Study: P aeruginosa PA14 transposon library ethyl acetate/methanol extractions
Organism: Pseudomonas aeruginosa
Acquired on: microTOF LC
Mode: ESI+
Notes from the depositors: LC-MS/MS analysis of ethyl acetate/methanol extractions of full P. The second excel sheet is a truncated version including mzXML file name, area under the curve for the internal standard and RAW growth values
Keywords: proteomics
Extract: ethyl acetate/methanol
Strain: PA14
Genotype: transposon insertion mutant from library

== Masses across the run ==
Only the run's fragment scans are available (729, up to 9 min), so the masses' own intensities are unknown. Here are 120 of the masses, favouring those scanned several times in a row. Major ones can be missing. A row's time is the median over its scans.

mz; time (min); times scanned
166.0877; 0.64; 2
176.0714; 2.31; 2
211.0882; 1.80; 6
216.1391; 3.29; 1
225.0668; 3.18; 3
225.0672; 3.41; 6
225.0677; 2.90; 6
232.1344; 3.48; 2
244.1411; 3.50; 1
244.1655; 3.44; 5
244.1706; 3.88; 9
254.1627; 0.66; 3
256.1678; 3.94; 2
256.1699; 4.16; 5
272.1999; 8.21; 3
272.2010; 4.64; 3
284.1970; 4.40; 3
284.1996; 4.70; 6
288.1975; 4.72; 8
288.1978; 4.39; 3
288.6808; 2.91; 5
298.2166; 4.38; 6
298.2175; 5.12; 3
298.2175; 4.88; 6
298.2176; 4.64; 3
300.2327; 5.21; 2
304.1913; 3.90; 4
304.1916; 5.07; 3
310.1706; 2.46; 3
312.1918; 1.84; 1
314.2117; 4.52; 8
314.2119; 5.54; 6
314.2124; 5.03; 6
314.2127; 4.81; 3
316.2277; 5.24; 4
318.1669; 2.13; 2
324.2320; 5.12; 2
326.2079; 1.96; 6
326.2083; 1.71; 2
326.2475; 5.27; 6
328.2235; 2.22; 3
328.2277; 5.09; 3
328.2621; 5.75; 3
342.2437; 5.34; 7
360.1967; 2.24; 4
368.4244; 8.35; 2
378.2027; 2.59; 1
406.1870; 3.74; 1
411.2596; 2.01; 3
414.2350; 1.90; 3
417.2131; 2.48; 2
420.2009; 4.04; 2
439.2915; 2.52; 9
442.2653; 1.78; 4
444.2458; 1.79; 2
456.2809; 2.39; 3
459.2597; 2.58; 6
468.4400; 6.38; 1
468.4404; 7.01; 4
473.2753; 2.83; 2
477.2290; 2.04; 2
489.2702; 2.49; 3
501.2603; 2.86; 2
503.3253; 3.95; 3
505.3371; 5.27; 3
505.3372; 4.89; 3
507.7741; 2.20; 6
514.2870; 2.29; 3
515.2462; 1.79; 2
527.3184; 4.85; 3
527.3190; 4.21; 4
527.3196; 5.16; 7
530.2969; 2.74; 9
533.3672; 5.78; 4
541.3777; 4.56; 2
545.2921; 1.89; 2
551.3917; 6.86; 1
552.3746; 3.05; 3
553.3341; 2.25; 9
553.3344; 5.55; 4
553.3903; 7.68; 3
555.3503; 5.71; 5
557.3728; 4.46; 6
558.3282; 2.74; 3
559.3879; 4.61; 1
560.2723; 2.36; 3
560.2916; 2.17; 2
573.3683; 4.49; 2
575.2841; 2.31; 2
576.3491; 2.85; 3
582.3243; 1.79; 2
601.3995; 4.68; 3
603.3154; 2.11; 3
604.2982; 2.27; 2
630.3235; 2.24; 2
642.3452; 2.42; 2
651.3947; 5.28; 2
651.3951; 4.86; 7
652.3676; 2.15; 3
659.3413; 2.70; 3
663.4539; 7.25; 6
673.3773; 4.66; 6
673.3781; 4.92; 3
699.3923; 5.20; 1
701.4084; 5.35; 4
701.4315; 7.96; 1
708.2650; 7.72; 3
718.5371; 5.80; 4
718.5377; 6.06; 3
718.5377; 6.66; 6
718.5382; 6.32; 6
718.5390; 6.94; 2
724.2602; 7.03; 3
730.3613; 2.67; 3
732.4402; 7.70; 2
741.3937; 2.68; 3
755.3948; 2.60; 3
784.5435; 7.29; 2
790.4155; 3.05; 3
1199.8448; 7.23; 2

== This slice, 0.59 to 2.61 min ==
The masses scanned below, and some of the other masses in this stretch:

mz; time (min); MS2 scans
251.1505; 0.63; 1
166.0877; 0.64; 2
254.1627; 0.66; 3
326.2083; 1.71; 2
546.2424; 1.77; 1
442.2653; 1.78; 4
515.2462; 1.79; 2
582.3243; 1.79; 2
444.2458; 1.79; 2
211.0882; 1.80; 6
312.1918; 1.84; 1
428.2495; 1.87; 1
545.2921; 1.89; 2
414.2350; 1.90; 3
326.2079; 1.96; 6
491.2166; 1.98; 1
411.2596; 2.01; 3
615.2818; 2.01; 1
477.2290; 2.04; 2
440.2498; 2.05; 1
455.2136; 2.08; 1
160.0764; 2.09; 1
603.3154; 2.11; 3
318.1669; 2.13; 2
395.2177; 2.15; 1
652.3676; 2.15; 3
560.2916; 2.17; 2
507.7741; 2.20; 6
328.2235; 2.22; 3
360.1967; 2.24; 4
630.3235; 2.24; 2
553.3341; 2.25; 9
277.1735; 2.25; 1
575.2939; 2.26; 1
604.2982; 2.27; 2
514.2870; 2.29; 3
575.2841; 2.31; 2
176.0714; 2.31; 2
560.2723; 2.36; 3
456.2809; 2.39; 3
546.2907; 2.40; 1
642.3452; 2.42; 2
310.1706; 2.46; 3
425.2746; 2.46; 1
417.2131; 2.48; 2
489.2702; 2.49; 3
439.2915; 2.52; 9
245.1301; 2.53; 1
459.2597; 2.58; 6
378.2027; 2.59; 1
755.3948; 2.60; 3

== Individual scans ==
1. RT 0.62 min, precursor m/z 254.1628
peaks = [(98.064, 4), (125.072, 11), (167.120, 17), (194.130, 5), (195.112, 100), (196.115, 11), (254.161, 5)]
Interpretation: Best ion formula, uncertain: C11H20N5O2+. A better scan would help confirm this. Confidence 0.52.
Fragment ions:
  125.072 C6H9N2O+
  167.120 C9H15N2O+ loss of C2H5N3O
  194.130 C10H16N3O+ loss of CH4N2O
  195.112 C10H15N2O2+ loss of CH5N3
  254.161 C11H20N5O2+ precursor
Structure candidates for C11H19N5O2 [M+H]+, most likely first:
  Verpacamide A, NC(N)=NCCCC1NC(=O)C2CCCN2C1=O (0.29)
  not listed (0.71)

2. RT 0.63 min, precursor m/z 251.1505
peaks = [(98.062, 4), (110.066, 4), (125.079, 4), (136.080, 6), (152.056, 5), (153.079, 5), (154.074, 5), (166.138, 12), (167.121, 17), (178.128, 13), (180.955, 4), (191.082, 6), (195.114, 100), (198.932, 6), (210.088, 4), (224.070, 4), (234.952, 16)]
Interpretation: Likely formula C12H18N4O2 ([M+H]+, ion C12H19N4O2+). Confidence 0.74. Class: Carboxylic acids and derivatives. A better scan would help confirm this.
Fragment ions:
  191.082 C10H11N2O2+ loss of C2H8N2
  195.114 C10H15N2O2+ loss of C2H4N2
Structure candidates for C12H18N4O2 [M+H]+, most likely first:
  Cyclo(histidyl-leucyl), CC(C)CC1NC(=O)C(Cc2cnc[nH]2)NC1=O (0.30)
  not listed (0.70)

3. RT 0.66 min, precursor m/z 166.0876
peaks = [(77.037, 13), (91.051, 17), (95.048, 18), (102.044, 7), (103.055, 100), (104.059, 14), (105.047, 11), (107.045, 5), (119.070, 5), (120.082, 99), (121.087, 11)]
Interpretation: Tentatively Phenylalanine, NC(Cc1ccccc1)C(=O)O (C9H11NO2, [M+H]+). Confidence 0.66.
Fragment ions:
  77.037 C6H5+ loss of C3H7NO2
  95.048 C6H7O+ loss of C3H5NO
  103.055 C8H7+ loss of CH5NO2
  120.082 C8H10N+ loss of CH2O2
Structure candidates for C9H11NO2 [M+H]+, most likely first:
  Phenylalanine, NC(Cc1ccccc1)C(=O)O (0.66)
  not listed (0.34)

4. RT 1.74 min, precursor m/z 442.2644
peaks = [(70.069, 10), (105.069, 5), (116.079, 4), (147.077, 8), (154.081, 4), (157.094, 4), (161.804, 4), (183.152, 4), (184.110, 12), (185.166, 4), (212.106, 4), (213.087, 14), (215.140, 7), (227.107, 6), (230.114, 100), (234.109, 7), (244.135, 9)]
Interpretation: Likely formula C20H35N5O6 ([M+H]+, ion C20H36N5O6+). A better scan would help confirm this. Confidence 0.75.
Fragment ions:
  105.069 C8H9+
  147.077 C5H11N2O3+
  154.081 C3H12N3O4+
  185.166 C10H21N2O+
  213.087 C9H13N2O4+
  215.140 C10H19N2O3+
  227.107 C15H15O2+
  230.114 C9H16N3O4+
  234.109 C8H16N3O5+
Structure candidates for C20H35N5O6 [M+H]+, most likely first:
  CCC(C)C(N)C(=O)NC(C(=O)N1CCCC1C(=O)NC(CC(N)=O)C(=O)O)C(C)C (in silico) (0.08)
  CC(C)CC(N)C(=O)NC(C(=O)N1CCCC1C(=O)NC(CC(N)=O)C(=O)O)C(C)C (in silico) (0.04)
  not listed (0.88)

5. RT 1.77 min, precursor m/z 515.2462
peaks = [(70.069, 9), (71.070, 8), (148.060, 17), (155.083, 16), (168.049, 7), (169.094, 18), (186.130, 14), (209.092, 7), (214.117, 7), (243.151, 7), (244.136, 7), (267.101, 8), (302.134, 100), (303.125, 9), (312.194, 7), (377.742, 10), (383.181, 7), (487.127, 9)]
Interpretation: Likely formula C21H34N6O9 ([M+H]+, ion C21H35N6O9+). Confidence 0.87. Class: Carboxylic acids and derivatives. A better scan would help confirm this.
Fragment ions:
  155.083 C7H11N2O2+
  168.049 C4H10NO6+
  209.092 C10H13N2O3+
  243.151 C15H19N2O+
  302.134 C12H20N3O6+
Structure candidates for C21H34N6O9 [M+H]+, most likely first:
  CC(C)C(NC(=O)C(N)CC(N)=O)C(=O)N1CCCC1C(=O)NCC(=O)NC(CCC(=O)O)C(=O)O (in silico) (0.17)
  not listed (0.83)

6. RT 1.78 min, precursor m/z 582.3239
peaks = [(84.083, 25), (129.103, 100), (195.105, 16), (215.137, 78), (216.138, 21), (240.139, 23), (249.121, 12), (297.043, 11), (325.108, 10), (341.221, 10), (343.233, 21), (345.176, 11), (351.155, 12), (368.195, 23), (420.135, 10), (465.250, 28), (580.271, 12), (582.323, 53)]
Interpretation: Likely formula C26H43N7O8 ([M+H]+, ion C26H44N7O8+). A better scan would help confirm this. Confidence 0.88.
Fragment ions:
  84.083 C5H10N+
  129.103 C6H13N2O+
  325.108 C8H17N6O8+
  368.195 C16H26N5O5+
  582.323 C26H44N7O8+ precursor

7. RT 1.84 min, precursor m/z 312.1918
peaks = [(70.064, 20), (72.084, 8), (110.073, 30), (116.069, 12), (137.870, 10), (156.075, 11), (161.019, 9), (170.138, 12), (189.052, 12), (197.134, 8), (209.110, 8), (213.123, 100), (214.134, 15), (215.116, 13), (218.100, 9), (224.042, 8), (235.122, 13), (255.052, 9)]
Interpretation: [M+H]+ of C15H25N3O4; probably Val-pro-pro, CC(C)C(N)C(=O)N1CCCC1C(=O)N1CCCC1C(=O)O or a near isomer. Confidence 0.75.
Fragment ions:
  70.064 C4H8N+
  116.069 C5H10NO2+
  213.123 C10H17N2O3+ loss of C5H9NO
  214.134 C13H16N3+
  215.116 C13H15N2O+
Structure candidates for C15H25N3O4 [M+H]+, most likely first:
  Val-pro-pro, CC(C)C(N)C(=O)N1CCCC1C(=O)N1CCCC1C(=O)O (0.43)
  CCCC(N)C(=O)N1CCCC1C(=O)N1CCCC1C(=O)O (in silico) (0.04)
  not listed (0.53)

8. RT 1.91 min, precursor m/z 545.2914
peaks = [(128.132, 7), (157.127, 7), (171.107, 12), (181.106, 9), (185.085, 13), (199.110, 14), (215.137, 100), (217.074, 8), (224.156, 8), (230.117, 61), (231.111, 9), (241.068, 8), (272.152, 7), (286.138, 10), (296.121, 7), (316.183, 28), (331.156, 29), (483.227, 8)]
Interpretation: Likely formula C23H40N6O9 ([M+H]+, ion C23H41N6O9+). Confidence 0.86. Class: Carboxylic acids and derivatives. A better scan would help confirm this.
Fragment ions:
  230.117 C14H16NO2+
  316.183 C9H26N5O7+
  331.156 C8H23N6O8+
Structure candidates for C23H40N6O9 [M+H]+, most likely first:
  CC(C)C(NC(=O)C1CCCN1C(=O)C(NC(=O)C(CCC(N)=O)NC(=O)C(N)C(C)O)C(C)O)C(=O)O (in silico) (0.15)
  not listed (0.85)

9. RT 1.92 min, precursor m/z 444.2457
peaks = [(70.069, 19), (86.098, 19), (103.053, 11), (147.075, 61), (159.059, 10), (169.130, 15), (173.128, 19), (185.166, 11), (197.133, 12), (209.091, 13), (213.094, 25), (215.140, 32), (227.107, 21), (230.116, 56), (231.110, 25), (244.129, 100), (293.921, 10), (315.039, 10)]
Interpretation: Likely formula C19H33N5O7 ([M+H]+, ion C19H34N5O7+). A better scan would help confirm this. Confidence 0.81.
Fragment ions:
  86.098 C5H12N+
  103.053 C8H7+
  147.075 C5H11N2O3+
  173.128 C8H17N2O2+
  185.166 C10H21N2O+
  197.133 C15H17+
  209.091 C10H13N2O3+
  227.107 C15H15O2+
  231.110 C8H15N4O4+
  244.129 C10H18N3O4+
Structure candidates for C19H33N5O7 [M+H]+, most likely first:
  CC(C)C(NC(=O)C(N)C(C)O)C(=O)N1CCCC1C(=O)NC(CCC(N)=O)C(=O)O (in silico) (0.06)
  CCC(C)C(NC(=O)C(N)CO)C(=O)N1CCCC1C(=O)NC(CCC(N)=O)C(=O)O (in silico) (0.04)
  not listed (0.90)

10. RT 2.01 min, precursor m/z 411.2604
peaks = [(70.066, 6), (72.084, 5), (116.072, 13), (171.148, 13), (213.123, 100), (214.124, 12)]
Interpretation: [M+H]+ of C20H34N4O5; probably CC(C)C(N)C(=O)NC(C(=O)N1CCCC1C(=O)N1CCCC1C(=O)O)C(C)C or a near isomer. Confidence 0.75. Class: Polypeptides.
Fragment ions:
  70.066 C4H8N+
  116.072 C5H10NO2+
  171.148 C9H19N2O+
  213.123 C10H17N2O3+

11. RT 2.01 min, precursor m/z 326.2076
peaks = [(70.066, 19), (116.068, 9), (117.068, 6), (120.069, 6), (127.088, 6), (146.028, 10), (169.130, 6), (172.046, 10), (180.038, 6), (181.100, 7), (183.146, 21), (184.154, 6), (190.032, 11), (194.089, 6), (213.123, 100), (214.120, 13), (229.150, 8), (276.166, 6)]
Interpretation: Best ion formula, uncertain: C16H28N3O4+. Confidence 0.58.
Fragment ions:
  70.066 C4H8N+
  117.068 C9H9+
  127.088 C6H11N2O+
  181.100 C14H13+
  213.123 C10H17N2O3+
Structure candidates for C16H27N3O4 [M+H]+, most likely first:
  Ile-Pro-Pro, CCC(C)C(N)C(=O)N1CCCC1C(=O)N1CCCC1C(=O)O (0.38)
  Leu-Pro-Pro, CC(C)CC(N)C(=O)N1CCCC1C(=O)N1CCCC1C(=O)O (0.13)
  not listed (0.49)

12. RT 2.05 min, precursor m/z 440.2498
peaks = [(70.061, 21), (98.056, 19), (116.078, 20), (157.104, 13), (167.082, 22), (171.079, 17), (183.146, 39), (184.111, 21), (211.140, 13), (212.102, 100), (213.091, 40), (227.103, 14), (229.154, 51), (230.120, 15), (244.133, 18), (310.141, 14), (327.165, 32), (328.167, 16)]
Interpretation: Likely formula C20H33N5O6 ([M+H]+, ion C20H34N5O6+). A better scan would help confirm this. Confidence 0.88.
Fragment ions:
  167.082 C8H11N2O2+
  184.111 C13H14N+
  211.140 C6H19N4O4+
  212.102 C9H14N3O3+
  213.091 C14H13O2+
  227.103 C10H15N2O4+
  229.154 C11H21N2O3+
  230.120 C14H16NO2+
  244.133 C15H18NO2+
  327.165 C14H23N4O5+
Structure candidates for C20H33N5O6 [M+H]+, most likely first:
  CCC(C)C(N)C(=O)N1CCCC1C(=O)NC(CC(N)=O)C(=O)N1CCCC1C(=O)O (in silico) (0.05)
  CC(C)CC(N)C(=O)N1CCCC1C(=O)NC(CC(N)=O)C(=O)N1CCCC1C(=O)O (in silico) (0.05)
  not listed (0.90)

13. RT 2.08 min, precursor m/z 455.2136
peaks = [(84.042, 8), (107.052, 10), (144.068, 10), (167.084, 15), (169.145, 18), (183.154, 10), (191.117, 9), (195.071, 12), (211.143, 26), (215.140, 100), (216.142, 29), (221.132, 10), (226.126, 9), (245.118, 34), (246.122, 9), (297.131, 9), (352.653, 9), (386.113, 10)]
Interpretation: Likely formula C20H30N4O8 ([M+H]+, ion C20H31N4O8+). A better scan would help confirm this. Confidence 0.85.
Fragment ions:
  167.084 C13H11+
  169.145 C8H17N4+
  191.117 C11H15N2O+
  195.071 C4H11N4O5+
  211.143 C11H19N2O2+
  215.140 C10H19N2O3+
  221.132 C17H17+
  226.126 C8H20NO6+
  245.118 C15H17O3+
Structure candidates for C20H30N4O8 [M+H]+, most likely first:
  CC(C)C(NC(=O)C1CCCN1C(=O)C(CCC(=O)O)NC(=O)C1CCC(=O)N1)C(=O)O (in silico) (0.18)
  not listed (0.82)

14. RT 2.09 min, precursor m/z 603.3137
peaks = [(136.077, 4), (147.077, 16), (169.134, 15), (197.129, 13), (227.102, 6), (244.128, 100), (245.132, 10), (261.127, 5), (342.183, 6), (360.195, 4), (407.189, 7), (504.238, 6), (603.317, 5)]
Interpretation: [M+H]+ of C29H42N6O8; probably CC(C)C(N)C(=O)N1CCCC1C(=O)NC(Cc1ccc(O)cc1)C(=O)N1CCCC1C(=O)NC(CCC(N)=O)C(=O)O or a near isomer. Confidence 0.76. Class: Polypeptides.
Fragment ions:
  136.077 C8H10NO+
  147.077 C5H11N2O3+
  169.134 C9H17N2O+
  197.129 C10H17N2O2+
  261.127 C19H17O+
  504.238 C25H34N3O8+ loss of C4H9N3
  603.317 C29H43N6O8+ precursor

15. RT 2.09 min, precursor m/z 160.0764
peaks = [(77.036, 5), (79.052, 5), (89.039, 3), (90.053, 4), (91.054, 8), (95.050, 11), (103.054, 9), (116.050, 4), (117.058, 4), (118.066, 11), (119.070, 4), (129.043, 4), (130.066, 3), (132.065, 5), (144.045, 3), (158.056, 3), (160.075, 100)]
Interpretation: Likely formula C10H9NO ([M+H]+, ion C10H10NO+). Confidence 0.87.
Fragment ions:
  89.039 C7H5+ loss of C3H5NO
  91.054 C7H7+ loss of C3H3NO
  95.050 C6H7O+ loss of C4H3N
  103.054 C8H7+ loss of C2H3NO
  116.050 C8H6N+ loss of C2H4O
  118.066 C8H8N+ loss of C2H2O
  130.066 C9H8N+ loss of CH2O
  144.045 C9H6NO+ loss of CH4
  160.075 C10H10NO+ precursor
Structure candidates for C10H9NO [M+H]+, most likely first:
  4,5-dimethylindol-2-one, Cc1ccc2c(c1C)=CC(=O)N=2 (0.11)
  7,8-dihydro-4H-chromene-3-carbonitrile, N#CC1=COC2=C(C=CCC2)C1 (0.06)
  2-benzylidene-3H-1,3-oxazole, C1=COC(=Cc2ccccc2)N1 (0.04)
  Hydroxymethylquinoline, Cc1cc(O)c2ccccc2n1 (0.03)
  not listed (0.76)

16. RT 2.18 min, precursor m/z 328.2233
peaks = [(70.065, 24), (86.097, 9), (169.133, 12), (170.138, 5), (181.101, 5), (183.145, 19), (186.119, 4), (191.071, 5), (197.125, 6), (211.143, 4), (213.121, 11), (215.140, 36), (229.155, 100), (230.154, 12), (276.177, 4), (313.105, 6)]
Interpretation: Likely formula C16H29N3O4 ([M+H]+, ion C16H30N3O4+). Confidence 0.96.
Fragment ions:
  70.065 C4H8N+
  86.097 C5H12N+
  169.133 C9H17N2O+
  181.101 C14H13+
  211.143 C11H19N2O2+
  215.140 C10H19N2O3+
  229.155 C11H21N2O3+ loss of C5H9NO
  230.154 C15H20NO+
Structure candidates for C16H29N3O4 [M+H]+, most likely first:
  Diprotin B, CC(C)CC(NC(=O)C1CCCN1C(=O)C(N)C(C)C)C(=O)O (0.14)
  CCC(C)C(NC(=O)C1CCCN1C(=O)C(N)C(C)C)C(=O)O (0.10)
  not listed (0.76)

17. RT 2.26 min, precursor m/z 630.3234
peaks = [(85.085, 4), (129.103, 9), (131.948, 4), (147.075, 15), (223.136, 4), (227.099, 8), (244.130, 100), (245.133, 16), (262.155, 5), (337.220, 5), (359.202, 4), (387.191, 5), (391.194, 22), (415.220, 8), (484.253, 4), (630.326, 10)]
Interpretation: Likely formula C30H43N7O8 ([M+H]+, ion C30H44N7O8+). Confidence 0.92. Class: Polypeptides. A better scan would help confirm this.
Fragment ions:
  129.103 C6H13N2O+
  147.075 C5H11N2O3+
  227.099 C5H15N4O6+
  262.155 C14H20N3O2+
  630.326 C30H44N7O8+ precursor
Structure candidates for C30H43N7O8 [M+H]+, most likely first:
  NCCCCC(NC(=O)C1CCC(=O)N1)C(=O)NC(Cc1ccccc1)C(=O)N1CCCC1C(=O)NC(CCC(N)=O)C(=O)O (in silico) (0.21)
  not listed (0.79)

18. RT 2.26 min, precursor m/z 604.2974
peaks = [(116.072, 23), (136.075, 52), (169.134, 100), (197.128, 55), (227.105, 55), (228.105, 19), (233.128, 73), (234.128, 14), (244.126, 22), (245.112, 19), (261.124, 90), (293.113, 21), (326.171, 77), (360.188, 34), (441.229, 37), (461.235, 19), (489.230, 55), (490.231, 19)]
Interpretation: [M+H]+ of C29H41N5O9; probably beta-casochemotide-1, CC(C)C(NC(=O)C1CCCN1C(=O)C(N)Cc1ccc(O)cc1)C(=O)NC(CCC(=O)O)C(=O)N1CCCC1C(=O)O or a near isomer. Confidence 0.72. Class: Polypeptides.
Fragment ions:
  116.072 C5H10NO2+
  136.075 C8H10NO+
  169.134 C9H17N2O+
  197.128 C10H17N2O2+
  233.128 C13H17N2O2+
  234.128 C17H16N+
  244.126 C5H18N5O6+
  261.124 C14H17N2O3+
  293.113 C14H17N2O5+
  461.235 C23H33N4O6+
  489.230 C24H33N4O7+

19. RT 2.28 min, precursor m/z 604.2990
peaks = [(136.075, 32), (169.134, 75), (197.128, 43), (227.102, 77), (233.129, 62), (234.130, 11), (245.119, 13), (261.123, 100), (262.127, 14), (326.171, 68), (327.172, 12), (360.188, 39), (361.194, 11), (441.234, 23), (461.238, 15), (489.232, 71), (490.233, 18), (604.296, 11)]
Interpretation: Likely formula C29H41N5O9 ([M+H]+, ion C29H42N5O9+). A better scan would help confirm this. Confidence 0.84.
Fragment ions:
  136.075 C8H10NO+
  169.134 C9H17N2O+
  197.128 C10H17N2O2+
  227.102 C10H15N2O4+
  233.129 C13H17N2O2+
  245.119 C15H17O3+
  261.123 C14H17N2O3+
  489.232 C24H33N4O7+
  604.296 C29H42N5O9+ precursor
Structure candidates for C29H41N5O9 [M+H]+, most likely first:
  beta-casochemotide-1, CC(C)C(NC(=O)C1CCCN1C(=O)C(N)Cc1ccc(O)cc1)C(=O)NC(CCC(=O)O)C(=O)N1CCCC1C(=O)O (0.19)
  CC(C)C(NC(=O)C(CCC(=O)O)NC(=O)C1CCCN1C(=O)C(N)Cc1ccc(O)cc1)C(=O)N1CCCC1C(=O)O (in silico) (0.04)
  not listed (0.77)

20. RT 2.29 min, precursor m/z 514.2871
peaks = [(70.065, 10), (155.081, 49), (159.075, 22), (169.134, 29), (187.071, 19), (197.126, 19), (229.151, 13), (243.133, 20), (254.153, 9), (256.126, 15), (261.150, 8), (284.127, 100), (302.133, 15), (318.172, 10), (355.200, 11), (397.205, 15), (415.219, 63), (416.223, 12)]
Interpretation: Likely formula C23H39N5O8 ([M+H]+, ion C23H40N5O8+). A better scan would help confirm this. Confidence 0.90.
Fragment ions:
  70.065 C4H8N+
  155.081 C7H11N2O2+
  159.075 C6H11N2O3+
  169.134 C9H17N2O+
  187.071 C7H11N2O4+
  243.133 C11H19N2O4+
  256.126 C6H18N5O6+
  261.150 C16H21O3+
  284.127 C12H18N3O5+
  318.172 C18H24NO4+
  397.205 C18H29N4O6+
  415.219 C18H31N4O7+ loss of C5H9NO

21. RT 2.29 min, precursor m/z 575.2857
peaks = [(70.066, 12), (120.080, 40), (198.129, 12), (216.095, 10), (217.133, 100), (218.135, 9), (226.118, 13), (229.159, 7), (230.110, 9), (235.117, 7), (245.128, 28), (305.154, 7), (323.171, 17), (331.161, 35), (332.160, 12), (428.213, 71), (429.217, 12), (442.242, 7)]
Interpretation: Best ion formula, uncertain: C27H39N6O8+. A better scan would help confirm this. Confidence 0.58.
Fragment ions:
  70.066 C4H8N+
  120.080 C8H10N+
  198.129 C14H16N+
  217.133 C13H17N2O+
  226.118 C10H16N3O3+
  229.159 C16H21O+
  245.128 C14H17N2O2+
Structure candidates for C27H38N6O8 [M+H]+, most likely first:
  NC(=O)CCC(NC(=O)C1CCCN1C(=O)C1CCCN1C(=O)C(N)Cc1ccccc1)C(=O)NC(CO)C(=O)O (0.41)
  not listed (0.59)

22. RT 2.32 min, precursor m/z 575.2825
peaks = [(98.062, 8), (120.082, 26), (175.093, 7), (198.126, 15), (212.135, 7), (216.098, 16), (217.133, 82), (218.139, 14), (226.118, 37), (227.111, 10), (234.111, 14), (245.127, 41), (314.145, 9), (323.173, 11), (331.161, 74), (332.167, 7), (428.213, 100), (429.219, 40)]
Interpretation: [M+H]+ of C27H38N6O8; probably NC(=O)CCC(NC(=O)C1CCCN1C(=O)C1CCCN1C(=O)C(N)Cc1ccccc1)C(=O)NC(CO)C(=O)O or a near isomer. Confidence 0.74. Class: Polypeptides.
Fragment ions:
  120.082 C8H10N+
  212.135 C5H18N5O4+
  216.098 C8H14N3O4+
  217.133 C13H17N2O+
  226.118 C10H16N3O3+
  245.127 C14H17N2O2+
  314.145 C12H20N5O5+

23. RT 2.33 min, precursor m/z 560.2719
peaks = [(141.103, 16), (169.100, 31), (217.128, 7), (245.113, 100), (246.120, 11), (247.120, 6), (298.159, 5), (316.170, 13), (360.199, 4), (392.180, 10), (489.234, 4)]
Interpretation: [M+H]+ of C27H37N5O8; probably CC(N)C(=O)N1CCCC1C(=O)NC(Cc1ccccc1)C(=O)N1CCCC1C(=O)NC(CCC(=O)O)C(=O)O or a near isomer. Confidence 0.76. Class: Polypeptides.
Fragment ions:
  141.103 C7H13N2O+
  169.100 C13H13+
  217.128 C8H17N4O3+
  245.113 C10H17N2O5+
  246.120 C8H16N5O4+
  489.234 C24H33N4O7+ loss of C3H5NO

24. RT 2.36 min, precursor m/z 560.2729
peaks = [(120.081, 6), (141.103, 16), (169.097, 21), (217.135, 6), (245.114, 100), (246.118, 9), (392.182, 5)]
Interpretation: [M+H]+ of C27H37N5O8; probably CC(N)C(=O)N1CCCC1C(=O)NC(Cc1ccccc1)C(=O)N1CCCC1C(=O)NC(CCC(=O)O)C(=O)O or a near isomer. Confidence 0.78. Class: Polypeptides.
Fragment ions:
  120.081 C8H10N+
  141.103 C7H13N2O+
  169.097 C8H13N2O2+
  217.135 C13H17N2O+

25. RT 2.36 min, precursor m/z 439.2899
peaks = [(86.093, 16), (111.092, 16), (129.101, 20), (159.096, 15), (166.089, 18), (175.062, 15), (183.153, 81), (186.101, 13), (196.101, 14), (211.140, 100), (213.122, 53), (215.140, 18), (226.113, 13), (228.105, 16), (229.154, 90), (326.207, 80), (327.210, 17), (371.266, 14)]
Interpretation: Best ion formula, uncertain: C22H39N4O5+. Confidence 0.58.
Fragment ions:
  111.092 C6H11N2+
  129.101 C6H13N2O+
  186.101 C11H12N3+
  211.140 C6H19N4O4+
  213.122 C10H17N2O3+
  215.140 C10H19N2O3+
  229.154 C11H21N2O3+
  326.207 C16H28N3O4+
  371.266 C18H35N4O4+ loss of C4H4O
Structure candidates for C22H38N4O5 [M+H]+, most likely first:
  CC(C)CC(N)C(=O)N1CCCC1C(=O)N1CCCC1C(=O)NC(CC(C)C)C(=O)O (0.06)
  CCC(C)C(NC(=O)C1CCCN1C(=O)C1CCCN1C(=O)C(N)CC(C)C)C(=O)O (in silico) (0.04)
  CCC(C)C(N)C(=O)N1CCCC1C(=O)N1CCCC1C(=O)NC(C(=O)O)C(C)CC (in silico) (0.03)
  not listed (0.87)

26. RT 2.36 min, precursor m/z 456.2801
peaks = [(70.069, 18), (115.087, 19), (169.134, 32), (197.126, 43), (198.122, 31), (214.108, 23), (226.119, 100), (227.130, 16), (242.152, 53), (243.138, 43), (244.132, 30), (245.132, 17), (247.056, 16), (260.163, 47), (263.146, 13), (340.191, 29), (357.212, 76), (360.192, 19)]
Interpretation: Likely formula C21H37N5O6 ([M+H]+, ion C21H38N5O6+). Confidence 0.78.
Fragment ions:
  115.087 C5H11N2O+
  169.134 C9H17N2O+
  197.126 C5H17N4O4+
  198.122 C9H16N3O2+
  226.119 C10H16N3O3+
  243.138 C16H19O2+
  244.132 C15H18NO2+
  263.146 C12H23O6+
  357.212 C16H29N4O5+ loss of C5H9NO
Structure candidates for C21H37N5O6 [M+H]+, most likely first:
  CC(C)CC(NC(=O)C(CCC(N)=O)NC(=O)C1CCCN1C(=O)C(N)C(C)C)C(=O)O (in silico) (0.07)
  CCC(C)C(NC(=O)C(CCC(N)=O)NC(=O)C1CCCN1C(=O)C(N)C(C)C)C(=O)O (in silico) (0.04)
  not listed (0.89)

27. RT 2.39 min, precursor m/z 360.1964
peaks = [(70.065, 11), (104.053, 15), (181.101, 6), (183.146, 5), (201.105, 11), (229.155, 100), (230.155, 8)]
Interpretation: Likely formula C16H29N3O4S ([M+H]+, ion C16H30N3O4S+). Confidence 0.90.
Fragment ions:
  70.065 C4H8N+
  104.053 C4H10NS+
  201.105 C9H17N2OS+
  229.155 C11H21N2O3+
Structure candidates for C16H29N3O4S [M+H]+, most likely first:
  Met-Pro-Ile, CCC(C)C(NC(=O)C1CCCN1C(=O)C(N)CCSC)C(=O)O (0.26)
  Met-Pro-Leu, CSCCC(N)C(=O)N1CCCC1C(=O)NC(CC(C)C)C(=O)O (0.21)
  not listed (0.53)

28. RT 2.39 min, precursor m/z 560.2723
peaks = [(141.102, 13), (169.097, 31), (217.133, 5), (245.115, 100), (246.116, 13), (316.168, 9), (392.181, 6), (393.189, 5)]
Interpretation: [M+H]+ of C27H37N5O8; probably CC(N)C(=O)N1CCCC1C(=O)NC(Cc1ccccc1)C(=O)N1CCCC1C(=O)NC(CCC(=O)O)C(=O)O or a near isomer. Confidence 0.74.
Fragment ions:
  141.102 C7H13N2O+
  169.097 C8H13N2O2+
  217.133 C13H17N2O+

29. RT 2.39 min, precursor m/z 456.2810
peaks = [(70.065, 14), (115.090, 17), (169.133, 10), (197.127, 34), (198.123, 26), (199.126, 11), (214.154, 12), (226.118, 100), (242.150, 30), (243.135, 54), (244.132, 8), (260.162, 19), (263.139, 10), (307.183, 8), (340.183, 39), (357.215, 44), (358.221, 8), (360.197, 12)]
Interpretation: Likely formula C21H37N5O6 ([M+H]+, ion C21H38N5O6+). Confidence 0.80.
Fragment ions:
  70.065 C4H8N+
  169.133 C9H17N2O+
  197.127 C10H17N2O2+
  198.123 C9H16N3O2+
  214.154 C10H20N3O2+
  226.118 C10H16N3O3+
  242.150 C11H20N3O3+
  263.139 C14H19N2O3+
  340.183 C16H26N3O5+
  357.215 C16H29N4O5+ loss of C5H9NO
Structure candidates for C21H37N5O6 [M+H]+, most likely first:
  CC(C)CC(NC(=O)C(CCC(N)=O)NC(=O)C1CCCN1C(=O)C(N)C(C)C)C(=O)O (in silico) (0.07)
  CCC(C)C(NC(=O)C(CCC(N)=O)NC(=O)C1CCCN1C(=O)C(N)C(C)C)C(=O)O (in silico) (0.04)
  not listed (0.89)

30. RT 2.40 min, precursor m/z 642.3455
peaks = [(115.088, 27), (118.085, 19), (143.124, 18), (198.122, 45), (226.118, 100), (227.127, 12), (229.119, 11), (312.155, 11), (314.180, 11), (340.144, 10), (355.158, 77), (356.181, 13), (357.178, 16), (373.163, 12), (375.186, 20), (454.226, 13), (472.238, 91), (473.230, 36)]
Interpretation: Best ion formula, uncertain: C28H48N7O10+. A better scan would help confirm this. Confidence 0.73.
Fragment ions:
  115.088 C5H11N2O+
  226.118 C10H16N3O3+

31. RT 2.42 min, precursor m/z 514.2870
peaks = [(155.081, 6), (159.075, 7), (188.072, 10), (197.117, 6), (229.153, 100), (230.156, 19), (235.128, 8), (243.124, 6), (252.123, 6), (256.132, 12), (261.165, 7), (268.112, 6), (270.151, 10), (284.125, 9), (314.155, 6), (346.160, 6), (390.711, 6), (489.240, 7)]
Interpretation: Likely formula C23H39N5O8 ([M+H]+, ion C23H40N5O8+). A better scan would help confirm this. Confidence 0.88.
Fragment ions:
  155.081 C7H11N2O2+
  188.072 C11H10NO2+
  197.117 C11H17O3+
  229.153 C11H21N2O3+
  235.128 C9H19N2O5+
  261.165 C20H21+
  270.151 C17H20NO2+
  284.125 C12H18N3O5+
  314.155 C10H24N3O8+
  346.160 C14H24N3O7+

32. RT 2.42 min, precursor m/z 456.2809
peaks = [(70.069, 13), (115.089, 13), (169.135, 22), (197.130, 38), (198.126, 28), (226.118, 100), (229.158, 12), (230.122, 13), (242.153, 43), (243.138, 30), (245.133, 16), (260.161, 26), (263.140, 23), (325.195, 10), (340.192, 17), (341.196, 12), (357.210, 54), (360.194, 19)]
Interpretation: Likely formula C21H37N5O6 ([M+H]+, ion C21H38N5O6+). Confidence 0.79.
Fragment ions:
  169.135 C9H17N2O+
  226.118 C10H16N3O3+
  229.158 C16H21O+
  242.153 C16H20NO+
  243.138 C16H19O2+
  260.161 C11H22N3O4+
  357.210 C16H29N4O5+ loss of C5H9NO
  360.194 C19H26N3O4+
Structure candidates for C21H37N5O6 [M+H]+, most likely first:
  CC(C)CC(NC(=O)C(CCC(N)=O)NC(=O)C1CCCN1C(=O)C(N)C(C)C)C(=O)O (in silico) (0.07)
  CCC(C)C(NC(=O)C(CCC(N)=O)NC(=O)C1CCCN1C(=O)C(N)C(C)C)C(=O)O (in silico) (0.04)
  not listed (0.89)

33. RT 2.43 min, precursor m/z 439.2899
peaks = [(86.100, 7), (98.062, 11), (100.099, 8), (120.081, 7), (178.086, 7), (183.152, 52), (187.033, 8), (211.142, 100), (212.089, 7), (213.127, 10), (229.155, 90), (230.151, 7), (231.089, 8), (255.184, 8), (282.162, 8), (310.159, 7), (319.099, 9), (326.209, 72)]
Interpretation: Best ion formula, uncertain: C22H39N4O5+. Confidence 0.58.
Fragment ions:
  120.081 C8H10N+
  178.086 C10H12NO2+
  187.033 C6H7N2O5+
  213.127 C15H17O+
  229.155 C11H21N2O3+
  230.151 C10H20N3O3+
  255.184 C12H23N4O2+
Structure candidates for C22H38N4O5 [M+H]+, most likely first:
  CC(C)CC(N)C(=O)N1CCCC1C(=O)N1CCCC1C(=O)NC(CC(C)C)C(=O)O (0.06)
  CCC(C)C(NC(=O)C1CCCN1C(=O)C1CCCN1C(=O)C(N)CC(C)C)C(=O)O (in silico) (0.04)
  CCC(C)C(N)C(=O)N1CCCC1C(=O)N1CCCC1C(=O)NC(C(=O)O)C(C)CC (in silico) (0.03)
  not listed (0.87)

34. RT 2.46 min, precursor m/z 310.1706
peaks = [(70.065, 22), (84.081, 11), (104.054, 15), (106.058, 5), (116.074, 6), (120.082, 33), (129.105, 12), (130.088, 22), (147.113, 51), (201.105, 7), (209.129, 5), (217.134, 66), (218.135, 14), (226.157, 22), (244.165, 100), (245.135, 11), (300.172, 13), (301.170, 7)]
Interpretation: Best ion formula, uncertain: C19H21FN3+. A better scan would help confirm this. Some main peaks are unassigned, so the spectrum may be mixed.

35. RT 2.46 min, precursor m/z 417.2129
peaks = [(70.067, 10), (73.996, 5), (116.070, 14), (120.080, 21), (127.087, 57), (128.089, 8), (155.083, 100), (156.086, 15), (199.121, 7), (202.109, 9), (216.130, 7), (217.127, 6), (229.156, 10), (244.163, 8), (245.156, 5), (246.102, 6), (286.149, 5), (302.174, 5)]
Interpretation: Best ion formula, uncertain: C21H29N4O5+. A better scan would help confirm this. Confidence 0.74.
Fragment ions:
  116.070 C5H10NO2+
  120.080 C8H10N+
  127.087 C6H11N2O+
  155.083 C7H11N2O2+
  217.127 C8H17N4O3+
  229.156 C11H21N2O3+
  244.163 C11H22N3O3+
  245.156 C16H21O2+
Structure candidates for C21H28N4O5 [M+H]+, most likely first:
  NC(Cc1ccccc1)C(=O)N1CCCC1C(=O)NCC(=O)N1CCCC1C(=O)O (0.20)
  NCC(=O)N1CCCC1C(=O)NC(Cc1ccccc1)C(=O)N1CCCC1C(=O)O (in silico) (0.04)
  not listed (0.76)

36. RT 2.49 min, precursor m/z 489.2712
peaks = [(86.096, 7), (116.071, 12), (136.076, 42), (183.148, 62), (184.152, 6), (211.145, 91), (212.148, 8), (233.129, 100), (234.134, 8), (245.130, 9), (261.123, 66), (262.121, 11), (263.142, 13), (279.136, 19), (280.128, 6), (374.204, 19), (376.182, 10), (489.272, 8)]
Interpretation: Likely formula C25H36N4O6 ([M+H]+, ion C25H37N4O6+). A better scan would help confirm this. Confidence 0.78.
Fragment ions:
  86.096 C5H12N+
  116.071 C5H10NO2+
  136.076 C8H10NO+
  183.148 C10H19N2O+
  211.145 C11H19N2O2+
  233.129 C13H17N2O2+
  261.123 C14H17N2O3+
  280.128 C13H18N3O4+
  374.204 C20H28N3O4+
  376.182 C19H26N3O5+
  489.272 C25H37N4O6+ precursor
Structure candidates for C25H36N4O6 [M+H]+, most likely first:
  CC(C)CC(N)C(=O)N1CCCC1C(=O)NC(Cc1ccc(O)cc1)C(=O)N1CCCC1C(=O)O (0.24)
  CCC(C)C(N)C(=O)N1CCCC1C(=O)NC(Cc1ccc(O)cc1)C(=O)N1CCCC1C(=O)O (in silico) (0.04)
  not listed (0.72)

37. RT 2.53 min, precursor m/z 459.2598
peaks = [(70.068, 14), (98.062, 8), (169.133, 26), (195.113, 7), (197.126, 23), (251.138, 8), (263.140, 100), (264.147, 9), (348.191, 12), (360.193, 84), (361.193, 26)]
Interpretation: Best ion formula, uncertain: C24H35N4O5+. A better scan would help confirm this. Confidence 0.69.
Fragment ions:
  98.062 C5H8NO+
  169.133 C9H17N2O+
  195.113 C10H15N2O2+
  348.191 C18H26N3O4+
  360.193 C19H26N3O4+ loss of C5H9NO
  361.193 C23H25N2O2+

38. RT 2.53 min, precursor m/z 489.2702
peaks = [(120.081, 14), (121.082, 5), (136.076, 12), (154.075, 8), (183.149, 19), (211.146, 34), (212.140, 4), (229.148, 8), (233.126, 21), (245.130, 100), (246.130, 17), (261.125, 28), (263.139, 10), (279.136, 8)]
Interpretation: Tentatively CC(C)CC(N)C(=O)N1CCCC1C(=O)NC(Cc1ccc(O)cc1)C(=O)N1CCCC1C(=O)O or a related isomer (C25H36N4O6, [M+H]+). Confidence 0.52. Class: Polypeptides.
Fragment ions:
  120.081 C8H10N+
  136.076 C8H10NO+
  183.149 C10H19N2O+
  212.140 C10H18N3O2+
  233.126 C8H17N4O4+
  263.139 C14H19N2O3+
Structure candidates for C25H36N4O6 [M+H]+, most likely first:
  CC(C)CC(N)C(=O)N1CCCC1C(=O)NC(Cc1ccc(O)cc1)C(=O)N1CCCC1C(=O)O (0.18)
  CCC(C)C(N)C(=O)N1CCCC1C(=O)NC(Cc1ccc(O)cc1)C(=O)N1CCCC1C(=O)O (in silico) (0.04)
  not listed (0.78)

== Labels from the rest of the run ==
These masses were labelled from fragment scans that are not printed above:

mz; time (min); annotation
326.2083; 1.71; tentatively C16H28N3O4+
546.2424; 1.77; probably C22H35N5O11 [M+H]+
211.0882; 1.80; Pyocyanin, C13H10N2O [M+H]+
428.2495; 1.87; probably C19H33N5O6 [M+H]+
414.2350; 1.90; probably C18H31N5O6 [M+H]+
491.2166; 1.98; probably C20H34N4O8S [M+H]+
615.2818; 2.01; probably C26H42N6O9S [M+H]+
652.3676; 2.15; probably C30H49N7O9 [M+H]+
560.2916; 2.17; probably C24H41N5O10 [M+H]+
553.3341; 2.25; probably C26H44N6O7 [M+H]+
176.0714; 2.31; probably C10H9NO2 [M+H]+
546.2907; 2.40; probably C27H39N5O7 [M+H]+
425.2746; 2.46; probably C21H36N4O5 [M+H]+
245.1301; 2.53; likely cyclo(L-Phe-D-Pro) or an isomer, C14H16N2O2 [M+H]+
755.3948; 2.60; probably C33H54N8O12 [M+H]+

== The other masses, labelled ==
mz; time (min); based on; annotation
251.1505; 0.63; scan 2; probably C12H18N4O2 [M+H]+
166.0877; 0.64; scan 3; tentatively Phenylalanine, C9H11NO2 [M+H]+
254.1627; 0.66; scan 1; tentatively C11H20N5O2+
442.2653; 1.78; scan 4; probably C20H35N5O6 [M+H]+
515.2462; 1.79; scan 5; probably C21H34N6O9 [M+H]+
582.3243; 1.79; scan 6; probably C26H43N7O8 [M+H]+
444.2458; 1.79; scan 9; probably C19H33N5O7 [M+H]+
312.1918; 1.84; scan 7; likely Val-pro-pro or an isomer, C15H25N3O4 [M+H]+
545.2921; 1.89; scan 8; probably C23H40N6O9 [M+H]+
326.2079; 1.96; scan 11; tentatively C16H28N3O4+
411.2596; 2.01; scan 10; likely CC(C)C(N)C(=O)NC(C(=O)N1CCCC1C(=O)N1CCCC1C(=O)O)C(C)C or an isomer, C20H34N4O5 [M+H]+
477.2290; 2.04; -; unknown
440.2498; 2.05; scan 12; probably C20H33N5O6 [M+H]+
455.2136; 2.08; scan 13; probably C20H30N4O8 [M+H]+
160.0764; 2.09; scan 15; probably C10H9NO [M+H]+
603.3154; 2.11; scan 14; likely CC(C)C(N)C(=O)N1CCCC1C(=O)NC(Cc1ccc(O)cc1)C(=O)N1CCCC1C(=O)NC(CCC(N)=O)C(=O)O or an isomer, C29H42N6O8 [M+H]+
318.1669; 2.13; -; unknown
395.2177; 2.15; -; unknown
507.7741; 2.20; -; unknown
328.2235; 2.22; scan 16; probably C16H29N3O4 [M+H]+
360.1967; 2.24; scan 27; probably C16H29N3O4S [M+H]+
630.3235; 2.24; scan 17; probably C30H43N7O8 [M+H]+
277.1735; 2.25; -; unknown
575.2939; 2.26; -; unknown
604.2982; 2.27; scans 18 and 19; likely beta-casochemotide-1 or an isomer, C29H41N5O9 [M+H]+
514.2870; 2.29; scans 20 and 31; probably C23H39N5O8 [M+H]+
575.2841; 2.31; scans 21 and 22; likely NC(=O)CCC(NC(=O)C1CCCN1C(=O)C1CCCN1C(=O)C(N)Cc1ccccc1)C(=O)NC(CO)C(=O)O or an isomer, C27H38N6O8 [M+H]+
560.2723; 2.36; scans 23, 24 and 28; likely CC(N)C(=O)N1CCCC1C(=O)NC(Cc1ccccc1)C(=O)N1CCCC1C(=O)NC(CCC(=O)O)C(=O)O or an isomer, C27H37N5O8 [M+H]+
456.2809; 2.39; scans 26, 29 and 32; probably C21H37N5O6 [M+H]+
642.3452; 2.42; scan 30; tentatively C28H48N7O10+
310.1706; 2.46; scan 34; tentatively C19H21FN3+ (the spectrum may be mixed)
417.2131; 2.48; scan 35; tentatively C21H29N4O5+
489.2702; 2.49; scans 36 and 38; tentatively CC(C)CC(N)C(=O)N1CCCC1C(=O)NC(Cc1ccc(O)cc1)C(=O)N1CCCC1C(=O)O or an isomer, C25H36N4O6 [M+H]+
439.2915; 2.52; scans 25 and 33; tentatively C22H39N4O5+
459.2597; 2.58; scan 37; tentatively C24H35N4O5+
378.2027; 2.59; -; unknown